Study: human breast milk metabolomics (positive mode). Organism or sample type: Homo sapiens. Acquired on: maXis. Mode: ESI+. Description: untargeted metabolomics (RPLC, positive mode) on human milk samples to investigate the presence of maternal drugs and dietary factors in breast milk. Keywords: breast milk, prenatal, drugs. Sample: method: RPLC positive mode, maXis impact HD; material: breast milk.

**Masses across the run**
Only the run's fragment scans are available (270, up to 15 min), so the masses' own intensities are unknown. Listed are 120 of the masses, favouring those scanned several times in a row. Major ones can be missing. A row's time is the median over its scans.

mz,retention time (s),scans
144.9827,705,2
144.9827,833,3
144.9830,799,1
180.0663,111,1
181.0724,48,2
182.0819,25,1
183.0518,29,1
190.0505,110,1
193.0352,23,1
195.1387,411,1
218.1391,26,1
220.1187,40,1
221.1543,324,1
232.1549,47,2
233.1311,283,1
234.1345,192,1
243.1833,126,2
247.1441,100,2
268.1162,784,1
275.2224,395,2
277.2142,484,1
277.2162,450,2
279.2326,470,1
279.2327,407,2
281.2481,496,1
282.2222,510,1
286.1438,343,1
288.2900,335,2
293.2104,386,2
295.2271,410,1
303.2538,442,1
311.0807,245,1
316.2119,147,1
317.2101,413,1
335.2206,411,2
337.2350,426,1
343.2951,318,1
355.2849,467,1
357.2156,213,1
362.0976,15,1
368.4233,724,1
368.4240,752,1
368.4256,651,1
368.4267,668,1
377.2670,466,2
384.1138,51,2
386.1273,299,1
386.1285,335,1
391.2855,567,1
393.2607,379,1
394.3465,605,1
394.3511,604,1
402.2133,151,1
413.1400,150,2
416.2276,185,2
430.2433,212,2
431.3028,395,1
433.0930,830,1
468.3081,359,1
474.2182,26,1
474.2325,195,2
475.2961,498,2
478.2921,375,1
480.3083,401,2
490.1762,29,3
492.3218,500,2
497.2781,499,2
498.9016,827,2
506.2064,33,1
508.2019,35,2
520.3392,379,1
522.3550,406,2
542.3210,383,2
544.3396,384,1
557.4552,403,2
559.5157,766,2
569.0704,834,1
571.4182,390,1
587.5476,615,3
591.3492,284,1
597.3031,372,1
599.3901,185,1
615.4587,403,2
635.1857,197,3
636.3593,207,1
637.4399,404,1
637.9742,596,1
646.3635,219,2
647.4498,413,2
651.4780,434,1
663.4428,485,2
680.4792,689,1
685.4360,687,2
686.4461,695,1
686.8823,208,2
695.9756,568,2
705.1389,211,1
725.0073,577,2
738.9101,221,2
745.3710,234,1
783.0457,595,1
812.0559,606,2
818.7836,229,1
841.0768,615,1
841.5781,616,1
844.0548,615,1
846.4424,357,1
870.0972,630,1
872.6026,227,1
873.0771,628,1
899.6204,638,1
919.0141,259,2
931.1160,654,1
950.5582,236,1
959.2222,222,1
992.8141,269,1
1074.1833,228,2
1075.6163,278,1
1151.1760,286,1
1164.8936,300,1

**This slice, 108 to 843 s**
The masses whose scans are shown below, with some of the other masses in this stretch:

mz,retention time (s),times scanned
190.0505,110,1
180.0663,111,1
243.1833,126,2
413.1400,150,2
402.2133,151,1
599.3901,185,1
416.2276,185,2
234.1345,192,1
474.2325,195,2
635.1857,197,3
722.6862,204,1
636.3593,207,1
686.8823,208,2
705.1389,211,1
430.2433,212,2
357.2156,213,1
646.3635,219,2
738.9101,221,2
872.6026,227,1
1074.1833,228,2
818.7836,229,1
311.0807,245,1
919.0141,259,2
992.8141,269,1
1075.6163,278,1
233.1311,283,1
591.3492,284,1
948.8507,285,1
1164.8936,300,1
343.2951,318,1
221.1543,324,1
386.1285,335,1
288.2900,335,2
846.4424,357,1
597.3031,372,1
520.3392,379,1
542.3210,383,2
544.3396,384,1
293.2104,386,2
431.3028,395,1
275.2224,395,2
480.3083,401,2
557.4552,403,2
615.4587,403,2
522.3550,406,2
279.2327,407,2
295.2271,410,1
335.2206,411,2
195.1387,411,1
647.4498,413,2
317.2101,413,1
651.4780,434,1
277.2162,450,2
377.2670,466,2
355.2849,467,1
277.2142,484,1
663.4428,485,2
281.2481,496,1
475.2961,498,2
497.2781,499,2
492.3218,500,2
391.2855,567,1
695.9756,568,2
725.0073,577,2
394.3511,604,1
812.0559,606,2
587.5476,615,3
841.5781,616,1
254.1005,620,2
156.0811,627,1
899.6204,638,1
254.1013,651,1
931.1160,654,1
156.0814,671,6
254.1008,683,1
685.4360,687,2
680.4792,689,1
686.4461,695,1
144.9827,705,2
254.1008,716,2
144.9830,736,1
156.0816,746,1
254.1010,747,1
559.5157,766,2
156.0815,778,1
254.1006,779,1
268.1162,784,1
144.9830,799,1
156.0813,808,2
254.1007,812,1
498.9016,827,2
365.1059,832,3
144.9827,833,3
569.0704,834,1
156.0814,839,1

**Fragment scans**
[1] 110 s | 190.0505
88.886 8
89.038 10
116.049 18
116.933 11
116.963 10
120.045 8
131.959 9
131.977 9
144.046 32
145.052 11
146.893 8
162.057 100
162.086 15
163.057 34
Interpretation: Likely formula C10H7NO3 ([M+H]+, ion C10H8NO3+). Confidence 0.98.
Candidates for C10H7NO3 [M+H]+, with the chance of each: 8-hydroxy-2-quinolinecarboxylic acid, O=C(O)c1ccc2cccc(O)c2n1, p=0.10; Kynurenic acid, O=C(O)c1cc(=O)c2ccccc2[nH]1, p=0.05; something else, p=0.85
Peak assignments: 89.038 = C7H5+; 116.049 = C8H6N+ (loss of C2H2O3); 120.045 = C7H6NO+ (loss of C3H2O2); 144.046 = C9H6NO+ (loss of CH2O2); 162.057 = C9H8NO2+ (loss of CO)

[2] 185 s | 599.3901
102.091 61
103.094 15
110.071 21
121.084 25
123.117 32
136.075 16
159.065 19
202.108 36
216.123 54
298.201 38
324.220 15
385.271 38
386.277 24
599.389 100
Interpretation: Fragments with one fitting formula: 123.117 C9H15+.

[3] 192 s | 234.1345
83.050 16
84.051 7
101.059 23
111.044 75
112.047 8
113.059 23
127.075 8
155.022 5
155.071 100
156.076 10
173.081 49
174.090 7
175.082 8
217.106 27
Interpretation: Composition C10H20NO5+; not identified further. Confidence 1.00.
Peak assignments: 83.050 = C5H7O+; 101.059 = C5H9O2+; 111.044 = C6H7O2+; 113.059 = C6H9O2+; 127.075 = C7H11O2+; 155.071 = C8H11O3+; 173.081 = C8H13O4+ (loss of C2H7NO); 217.106 = C10H17O5+ (loss of NH3)

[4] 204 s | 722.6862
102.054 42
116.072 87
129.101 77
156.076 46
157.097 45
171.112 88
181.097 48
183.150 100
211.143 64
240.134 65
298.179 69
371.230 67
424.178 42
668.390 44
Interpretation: Fragments with one fitting formula: 116.072 C5H10NO2+, 102.054 C4H8NO2+.

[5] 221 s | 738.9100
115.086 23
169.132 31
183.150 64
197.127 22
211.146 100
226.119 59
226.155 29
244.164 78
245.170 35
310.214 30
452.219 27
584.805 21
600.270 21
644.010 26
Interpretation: Fragments with one fitting formula: 115.086 C5H11N2O+.

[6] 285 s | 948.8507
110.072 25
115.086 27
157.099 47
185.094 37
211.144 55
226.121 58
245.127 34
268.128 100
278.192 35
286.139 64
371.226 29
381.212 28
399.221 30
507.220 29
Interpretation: Fragments with one fitting formula: 115.086 C5H11N2O+.

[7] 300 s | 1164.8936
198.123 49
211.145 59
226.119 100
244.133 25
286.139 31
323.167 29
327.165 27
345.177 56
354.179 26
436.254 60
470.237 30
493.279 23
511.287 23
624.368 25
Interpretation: Unassigned.

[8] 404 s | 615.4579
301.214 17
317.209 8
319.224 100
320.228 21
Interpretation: Composition C36H64NaO6+; not identified further. Confidence 0.96.
Peak assignments: 301.214 = C18H30NaO2+

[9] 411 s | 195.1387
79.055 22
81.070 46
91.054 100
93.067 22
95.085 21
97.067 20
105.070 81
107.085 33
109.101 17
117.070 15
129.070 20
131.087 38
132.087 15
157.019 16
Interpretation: Composition C12H19O2+; not identified further. Confidence 1.00.
Candidates for C12H18O2 [M+H]+, with the chance of each: Sedanolide, CCCCC1OC(=O)C2=CCCCC21, p=0.28; Cnidilide, CCCCC1OC(=O)C2C=CCCC12, p=0.21; 1-hydroxy-8-methyltricyclo[5.2.2.04,8]undecan-3-one, CC12CC3(O)CCC1CCC2C(=O)C3, p=0.07; something else, p=0.44
Peak assignments: 79.055 = C6H7+; 81.070 = C6H9+; 91.054 = C7H7+; 95.085 = C7H11+; 105.070 = C8H9+ (loss of C4H10O2); 107.085 = C8H11+ (loss of C4H8O2); 109.101 = C8H13+ (loss of C4H6O2); 117.070 = C9H9+; 129.070 = C10H9+; 131.087 = C10H11+

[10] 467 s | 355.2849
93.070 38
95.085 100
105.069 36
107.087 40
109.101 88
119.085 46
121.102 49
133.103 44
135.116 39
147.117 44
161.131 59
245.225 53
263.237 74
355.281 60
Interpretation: Level 3: C21H38O4 | [M+H]+ | MG 18:2 or isomer.
Peak assignments: 93.070 = C7H9+; 95.085 = C7H11+; 105.069 = C8H9+; 107.087 = C8H11+; 109.101 = C8H13+; 119.085 = C9H11+; 121.102 = C9H13+; 133.103 = C10H13+; 135.116 = C10H15+; 147.117 = C11H15+; 161.131 = C12H17+; 245.225 = C18H29+; 263.237 = C18H31O+ (loss of C3H8O3)

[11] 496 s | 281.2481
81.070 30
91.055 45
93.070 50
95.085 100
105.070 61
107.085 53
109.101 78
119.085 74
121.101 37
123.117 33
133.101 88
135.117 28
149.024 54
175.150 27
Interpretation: Tentative: FA 18:2 (C18H32O2, [M+H]+).
Peak assignments: 81.070 = C6H9+; 91.055 = C7H7+; 93.070 = C7H9+; 95.085 = C7H11+; 105.070 = C8H9+; 107.085 = C8H11+; 109.101 = C8H13+; 119.085 = C9H11+; 121.101 = C9H13+; 123.117 = C9H15+; 133.101 = C10H13+; 135.117 = C10H15+

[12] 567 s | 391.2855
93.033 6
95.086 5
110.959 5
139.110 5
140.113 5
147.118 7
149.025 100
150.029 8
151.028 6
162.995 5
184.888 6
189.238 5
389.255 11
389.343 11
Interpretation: Likely formula C24H38O4 ([M+H]+, ion C24H39O4+). Confidence 0.90.
Peak assignments: 93.033 = C6H5O+; 95.086 = C7H11+; 147.118 = C11H15+; 149.025 = C8H5O3+

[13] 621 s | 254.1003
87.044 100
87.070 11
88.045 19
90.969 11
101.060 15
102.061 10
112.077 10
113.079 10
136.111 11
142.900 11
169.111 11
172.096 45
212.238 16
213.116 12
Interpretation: Ion formula probably C10H17NNaO5+. Confidence 0.56.
Candidates for C10H17NO5 [M+Na]+, with the chance of each: 2-[acetyl(2-acetyloxyethyl)amino]ethyl acetate, CC(=O)OCCN(CCOC(C)=O)C(C)=O, p=0.40; something else, p=0.60
Peak assignments: 87.044 = C4H7O2+; 101.060 = C5H9O2+; 112.077 = C6H10NO+; 136.111 = C7H15NNa+

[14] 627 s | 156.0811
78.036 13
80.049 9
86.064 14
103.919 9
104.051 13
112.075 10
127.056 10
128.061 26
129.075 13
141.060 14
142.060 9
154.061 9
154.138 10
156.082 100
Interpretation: Likely formula C11H9N ([M+H]+, ion C11H10N+).

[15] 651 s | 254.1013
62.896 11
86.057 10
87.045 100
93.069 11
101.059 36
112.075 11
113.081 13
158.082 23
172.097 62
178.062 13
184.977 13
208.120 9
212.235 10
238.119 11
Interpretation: Tentatively 2-[acetyl(2-acetyloxyethyl)amino]ethyl acetate, CC(=O)OCCN(CCOC(C)=O)C(C)=O (C10H17NO5, [M+Na]+). A better scan would help confirm this. Confidence 0.59.
Candidates for C10H17NO5 [M+Na]+, with the chance of each: 2-[acetyl(2-acetyloxyethyl)amino]ethyl acetate, CC(=O)OCCN(CCOC(C)=O)C(C)=O, p=0.59; something else, p=0.41
Peak assignments: 87.045 = C4H7O2+; 101.059 = C5H9O2+; 158.082 = C7H12NO3+ (loss of C3H5NaO2); 172.097 = C8H14NO3+ (loss of C2H3NaO2)

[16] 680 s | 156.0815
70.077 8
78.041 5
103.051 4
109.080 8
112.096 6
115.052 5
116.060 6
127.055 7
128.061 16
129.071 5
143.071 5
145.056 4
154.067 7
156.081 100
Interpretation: Ion formula probably C11H10N+.

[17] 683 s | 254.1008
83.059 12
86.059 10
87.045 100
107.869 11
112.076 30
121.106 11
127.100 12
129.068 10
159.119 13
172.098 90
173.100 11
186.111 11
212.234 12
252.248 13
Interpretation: Ion formula probably C10H17NNaO5+. A better scan would help confirm this. Confidence 0.80.
Peak assignments: 86.059 = C4H8NO+; 87.045 = C4H7O2+; 112.076 = C6H10NO+; 172.098 = C8H14NO3+ (loss of C2H3NaO2)

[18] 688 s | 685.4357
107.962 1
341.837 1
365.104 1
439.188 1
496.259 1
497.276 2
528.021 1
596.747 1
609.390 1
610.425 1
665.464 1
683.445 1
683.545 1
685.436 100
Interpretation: Composition C42H63NaO4P+; not identified further. This ion alone may not settle the call.

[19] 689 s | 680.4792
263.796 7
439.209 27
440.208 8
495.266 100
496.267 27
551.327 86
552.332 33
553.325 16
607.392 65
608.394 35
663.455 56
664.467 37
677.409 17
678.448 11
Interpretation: Ion formula probably C42H67NO4P+. Confidence 0.86. Likely class: Organic phosphoric acids and derivatives.
Peak assignments: 439.209 = C26H32O4P+; 495.266 = C30H40O4P+; 551.327 = C34H48O4P+; 607.392 = C38H56O4P+ (loss of C4H11N); 608.394 = C37H55NO4P+ (loss of C5H12); 663.455 = C42H64O4P+ (loss of NH3)

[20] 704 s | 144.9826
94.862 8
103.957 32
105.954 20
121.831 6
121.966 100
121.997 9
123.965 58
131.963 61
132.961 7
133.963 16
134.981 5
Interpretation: Likely inorganic or metal-containing ion. Confidence 0.80.

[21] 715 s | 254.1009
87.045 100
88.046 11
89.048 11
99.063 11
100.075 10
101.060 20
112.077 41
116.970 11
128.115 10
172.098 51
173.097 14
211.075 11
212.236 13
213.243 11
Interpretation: Likely formula C10H17NO5 ([M+Na]+, ion C10H17NNaO5+). A better scan would help confirm this. Confidence 0.75.
Candidates for C10H17NO5 [M+Na]+, with the chance of each: 2-[acetyl(2-acetyloxyethyl)amino]ethyl acetate, CC(=O)OCCN(CCOC(C)=O)C(C)=O, p=0.37; something else, p=0.63
Peak assignments: 87.045 = C4H7O2+; 100.075 = C5H10NO+; 101.060 = C5H9O2+; 112.077 = C6H10NO+; 172.098 = C8H14NO3+ (loss of C2H3NaO2)

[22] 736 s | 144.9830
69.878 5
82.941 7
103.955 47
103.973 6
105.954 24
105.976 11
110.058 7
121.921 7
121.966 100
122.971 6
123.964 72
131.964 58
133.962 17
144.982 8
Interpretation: Likely inorganic or metal-containing ion. Confidence 0.80.

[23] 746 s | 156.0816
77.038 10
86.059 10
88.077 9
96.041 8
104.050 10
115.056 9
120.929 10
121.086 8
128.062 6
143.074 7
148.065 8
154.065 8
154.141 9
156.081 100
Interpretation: Ion formula probably C11H10N+. A better scan would help confirm this.

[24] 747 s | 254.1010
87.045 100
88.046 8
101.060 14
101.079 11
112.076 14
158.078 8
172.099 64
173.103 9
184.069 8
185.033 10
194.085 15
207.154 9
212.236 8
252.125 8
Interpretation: Formula candidates: C12H16NO5+ 0.21. Fragments with one fitting formula: 87.045 C4H7O2+.

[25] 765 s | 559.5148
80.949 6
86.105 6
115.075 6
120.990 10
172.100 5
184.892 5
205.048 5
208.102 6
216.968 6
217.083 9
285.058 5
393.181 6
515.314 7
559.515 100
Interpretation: Ion formula probably C34H68N2NaO2+. This ion alone may not settle the call.

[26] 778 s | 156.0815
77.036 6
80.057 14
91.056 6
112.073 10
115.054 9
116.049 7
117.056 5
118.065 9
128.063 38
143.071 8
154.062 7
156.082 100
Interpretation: Likely formula C11H9N ([M+H]+, ion C11H10N+). Confidence 0.75.
Candidates for C11H9N [M+H]+, with the chance of each: 1H-pyrrolo[1,2-a]indole, C1=Cc2cc3ccccc3n2C1, p=0.11; 8aH-pyrrolo[1,2-a]indole, C1=CC2=Cc3cccn3C2C=C1, p=0.04; something else, p=0.85
Peak assignments: 115.054 = C9H7+ (loss of C2H3N); 116.049 = C8H6N+ (loss of C3H4); 118.065 = C8H8N+ (loss of C3H2); 156.082 = precursor

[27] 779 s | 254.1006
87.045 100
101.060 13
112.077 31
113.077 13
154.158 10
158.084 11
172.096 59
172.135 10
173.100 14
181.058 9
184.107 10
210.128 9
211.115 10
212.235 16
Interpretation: Ion formula probably C10H17NNaO5+. Confidence 0.59.
Candidates for C10H17NO5 [M+Na]+, with the chance of each: 2-[acetyl(2-acetyloxyethyl)amino]ethyl acetate, CC(=O)OCCN(CCOC(C)=O)C(C)=O, p=0.40; something else, p=0.60
Peak assignments: 87.045 = C4H7O2+; 101.060 = C5H9O2+; 112.077 = C6H10NO+

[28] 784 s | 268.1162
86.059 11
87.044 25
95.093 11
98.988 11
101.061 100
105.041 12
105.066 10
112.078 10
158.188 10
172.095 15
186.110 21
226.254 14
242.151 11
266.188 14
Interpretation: Fragments with one fitting formula: 87.044 C4H7O2+, 86.059 C4H8NO+.

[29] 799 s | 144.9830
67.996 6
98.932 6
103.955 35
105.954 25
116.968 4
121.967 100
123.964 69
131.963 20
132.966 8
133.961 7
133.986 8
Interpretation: Likely inorganic or metal-containing ion. Confidence 0.80.

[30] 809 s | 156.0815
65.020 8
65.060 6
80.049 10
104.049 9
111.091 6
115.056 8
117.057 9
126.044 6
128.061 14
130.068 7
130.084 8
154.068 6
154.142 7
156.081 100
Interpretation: Ion formula probably C11H10N+.

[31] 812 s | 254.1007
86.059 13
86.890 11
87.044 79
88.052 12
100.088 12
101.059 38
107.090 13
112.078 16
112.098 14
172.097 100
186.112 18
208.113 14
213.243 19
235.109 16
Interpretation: Ion formula probably C10H17NNaO5+. Confidence 0.59.
Peak assignments: 86.059 = C4H8NO+; 87.044 = C4H7O2+; 101.059 = C5H9O2+; 112.078 = C6H10NO+; 172.097 = C8H14NO3+ (loss of C2H3NaO2)

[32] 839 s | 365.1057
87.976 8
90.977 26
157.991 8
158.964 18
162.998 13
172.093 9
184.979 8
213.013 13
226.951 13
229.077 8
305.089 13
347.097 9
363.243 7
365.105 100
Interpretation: Ion formula probably C12H22NaO11+. A better scan would help confirm this.

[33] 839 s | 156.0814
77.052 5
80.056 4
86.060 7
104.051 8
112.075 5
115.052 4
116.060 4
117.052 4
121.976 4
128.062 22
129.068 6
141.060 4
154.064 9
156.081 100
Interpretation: Likely formula C11H9N ([M+H]+, ion C11H10N+).

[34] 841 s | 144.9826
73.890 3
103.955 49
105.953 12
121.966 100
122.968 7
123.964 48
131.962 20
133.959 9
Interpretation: Likely inorganic or metal-containing ion. Confidence 0.80.

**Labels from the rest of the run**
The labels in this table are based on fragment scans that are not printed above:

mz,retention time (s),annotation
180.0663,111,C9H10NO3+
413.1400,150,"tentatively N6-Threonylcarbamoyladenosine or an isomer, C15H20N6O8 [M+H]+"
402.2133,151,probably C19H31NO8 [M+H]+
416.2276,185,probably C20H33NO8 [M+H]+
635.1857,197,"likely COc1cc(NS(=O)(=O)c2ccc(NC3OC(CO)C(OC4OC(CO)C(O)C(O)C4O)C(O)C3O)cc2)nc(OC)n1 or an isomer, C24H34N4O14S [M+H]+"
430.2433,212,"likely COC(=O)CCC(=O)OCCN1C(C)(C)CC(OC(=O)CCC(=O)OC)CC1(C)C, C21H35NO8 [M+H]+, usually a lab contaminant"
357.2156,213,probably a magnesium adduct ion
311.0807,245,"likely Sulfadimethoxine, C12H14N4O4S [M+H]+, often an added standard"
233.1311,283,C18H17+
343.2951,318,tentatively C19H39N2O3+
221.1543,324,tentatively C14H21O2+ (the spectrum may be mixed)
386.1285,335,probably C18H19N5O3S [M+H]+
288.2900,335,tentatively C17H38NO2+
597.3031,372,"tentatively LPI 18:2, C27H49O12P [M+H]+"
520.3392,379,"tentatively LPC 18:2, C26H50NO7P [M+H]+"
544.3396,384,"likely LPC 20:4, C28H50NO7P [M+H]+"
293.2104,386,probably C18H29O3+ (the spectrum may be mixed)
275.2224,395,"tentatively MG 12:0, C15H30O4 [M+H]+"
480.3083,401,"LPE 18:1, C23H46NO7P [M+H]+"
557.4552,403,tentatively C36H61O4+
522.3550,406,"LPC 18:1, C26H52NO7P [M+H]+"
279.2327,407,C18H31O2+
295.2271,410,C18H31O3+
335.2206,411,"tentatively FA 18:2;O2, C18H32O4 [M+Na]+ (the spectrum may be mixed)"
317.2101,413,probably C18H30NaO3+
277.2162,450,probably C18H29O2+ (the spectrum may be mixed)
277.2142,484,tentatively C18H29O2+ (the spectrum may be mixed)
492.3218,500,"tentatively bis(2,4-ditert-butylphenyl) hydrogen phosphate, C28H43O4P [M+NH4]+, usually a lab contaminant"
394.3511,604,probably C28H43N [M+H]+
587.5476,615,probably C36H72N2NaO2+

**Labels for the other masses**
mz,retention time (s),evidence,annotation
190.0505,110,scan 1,probably C10H7NO3 [M+H]+
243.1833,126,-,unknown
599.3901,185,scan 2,unknown
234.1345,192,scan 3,C10H20NO5+
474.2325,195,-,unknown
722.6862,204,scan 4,unknown
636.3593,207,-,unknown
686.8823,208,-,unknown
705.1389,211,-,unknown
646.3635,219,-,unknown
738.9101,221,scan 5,unknown
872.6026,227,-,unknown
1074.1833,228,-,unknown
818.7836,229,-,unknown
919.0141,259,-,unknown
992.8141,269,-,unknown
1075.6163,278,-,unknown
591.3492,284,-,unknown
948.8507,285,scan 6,unknown
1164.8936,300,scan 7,unknown
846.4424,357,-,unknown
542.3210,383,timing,probably [M+Na]+ of the molecule that gives 520.3392 (tentatively LPC 18:2)
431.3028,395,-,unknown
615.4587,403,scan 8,C36H64NaO6+
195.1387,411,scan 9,C12H19O2+
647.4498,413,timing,probably [2M+Na]+ of the molecule that gives 335.2206 (tentatively FA 18:2;O2)
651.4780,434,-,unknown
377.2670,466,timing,probably [M+Na]+ of the molecule that gives 355.2849 (tentatively MG 18:2 or an isomer)
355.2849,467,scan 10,"tentatively MG 18:2 or an isomer, C21H38O4 [M+H]+"
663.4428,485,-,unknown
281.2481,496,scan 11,"tentatively FA 18:2 or an isomer, C18H32O2 [M+H]+"
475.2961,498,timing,"probably [M+H]+ of the molecule that gives 492.3218 (C28H43O4P), usually a lab contaminant"
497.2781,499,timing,"probably [M+Na]+ of the molecule that gives 492.3218 (C28H43O4P), usually a lab contaminant"
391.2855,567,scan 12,probably C24H38O4 [M+H]+
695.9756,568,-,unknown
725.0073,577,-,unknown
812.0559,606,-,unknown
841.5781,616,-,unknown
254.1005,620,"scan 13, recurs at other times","tentatively C10H17NNaO5+ (perhaps background, or a peak's tail)"
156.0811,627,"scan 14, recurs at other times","probably C11H9N [M+H]+ (perhaps background, or a peak's tail)"
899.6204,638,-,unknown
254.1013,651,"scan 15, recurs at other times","tentatively 2-[acetyl(2-acetyloxyethyl)amino]ethyl acetate, C10H17NO5 [M+Na]+, usually a lab contaminant (perhaps background, or a peak's tail)"
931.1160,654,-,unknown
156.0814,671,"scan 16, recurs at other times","tentatively C11H10N+ (perhaps background, or a peak's tail)"
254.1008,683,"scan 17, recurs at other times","tentatively C10H17NNaO5+ (perhaps background, or a peak's tail)"
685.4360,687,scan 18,probably C42H63NaO4P+
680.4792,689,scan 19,tentatively C42H67NO4P+
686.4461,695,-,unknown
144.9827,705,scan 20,probably an inorganic or metal-containing ion
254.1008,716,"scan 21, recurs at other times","probably C10H17NO5 [M+Na]+ (perhaps background, or a peak's tail)"
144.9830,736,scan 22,probably an inorganic or metal-containing ion
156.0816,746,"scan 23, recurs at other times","tentatively C11H10N+ (perhaps background, or a peak's tail)"
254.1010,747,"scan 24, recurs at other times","unknown (perhaps background, or a peak's tail)"
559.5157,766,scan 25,tentatively C34H68N2NaO2+
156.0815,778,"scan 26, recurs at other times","probably C11H9N [M+H]+ (perhaps background, or a peak's tail)"
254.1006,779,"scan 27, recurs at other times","tentatively C10H17NNaO5+ (perhaps background, or a peak's tail)"
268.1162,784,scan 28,unknown
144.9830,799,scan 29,probably an inorganic or metal-containing ion
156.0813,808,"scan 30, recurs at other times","tentatively C11H10N+ (perhaps background, or a peak's tail)"
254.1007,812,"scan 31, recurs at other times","tentatively C10H17NNaO5+ (perhaps background, or a peak's tail)"
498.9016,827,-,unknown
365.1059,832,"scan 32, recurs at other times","tentatively C12H22NaO11+ (perhaps background, or a peak's tail)"
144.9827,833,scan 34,probably an inorganic or metal-containing ion
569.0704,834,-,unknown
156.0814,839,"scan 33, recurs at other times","probably C11H9N [M+H]+ (perhaps background, or a peak's tail)"

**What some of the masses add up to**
- At 379 s, 2 masses probably come from one molecule, tentatively LPC 18:2 (C26H50NO7P): 520.3392 [M+H]+ and 542.3210 [M+Na]+.
- At 411 s, 2 masses probably come from one molecule, tentatively FA 18:2;O2 (C18H32O4): 335.2206 [M+Na]+ and 647.4498 [2M+Na]+.
- At 467 s, 2 masses probably come from one molecule, tentatively MG 18:2 or an isomer (C21H38O4): 355.2849 [M+H]+ and 377.2670 [M+Na]+.
- At 500 s, 3 masses probably come from one molecule, tentatively bis(2,4-ditert-butylphenyl) hydrogen phosphate (C28H43O4P), usually a lab contaminant: 492.3218 [M+NH4]+, 475.2961 [M+H]+ and 497.2781 [M+Na]+.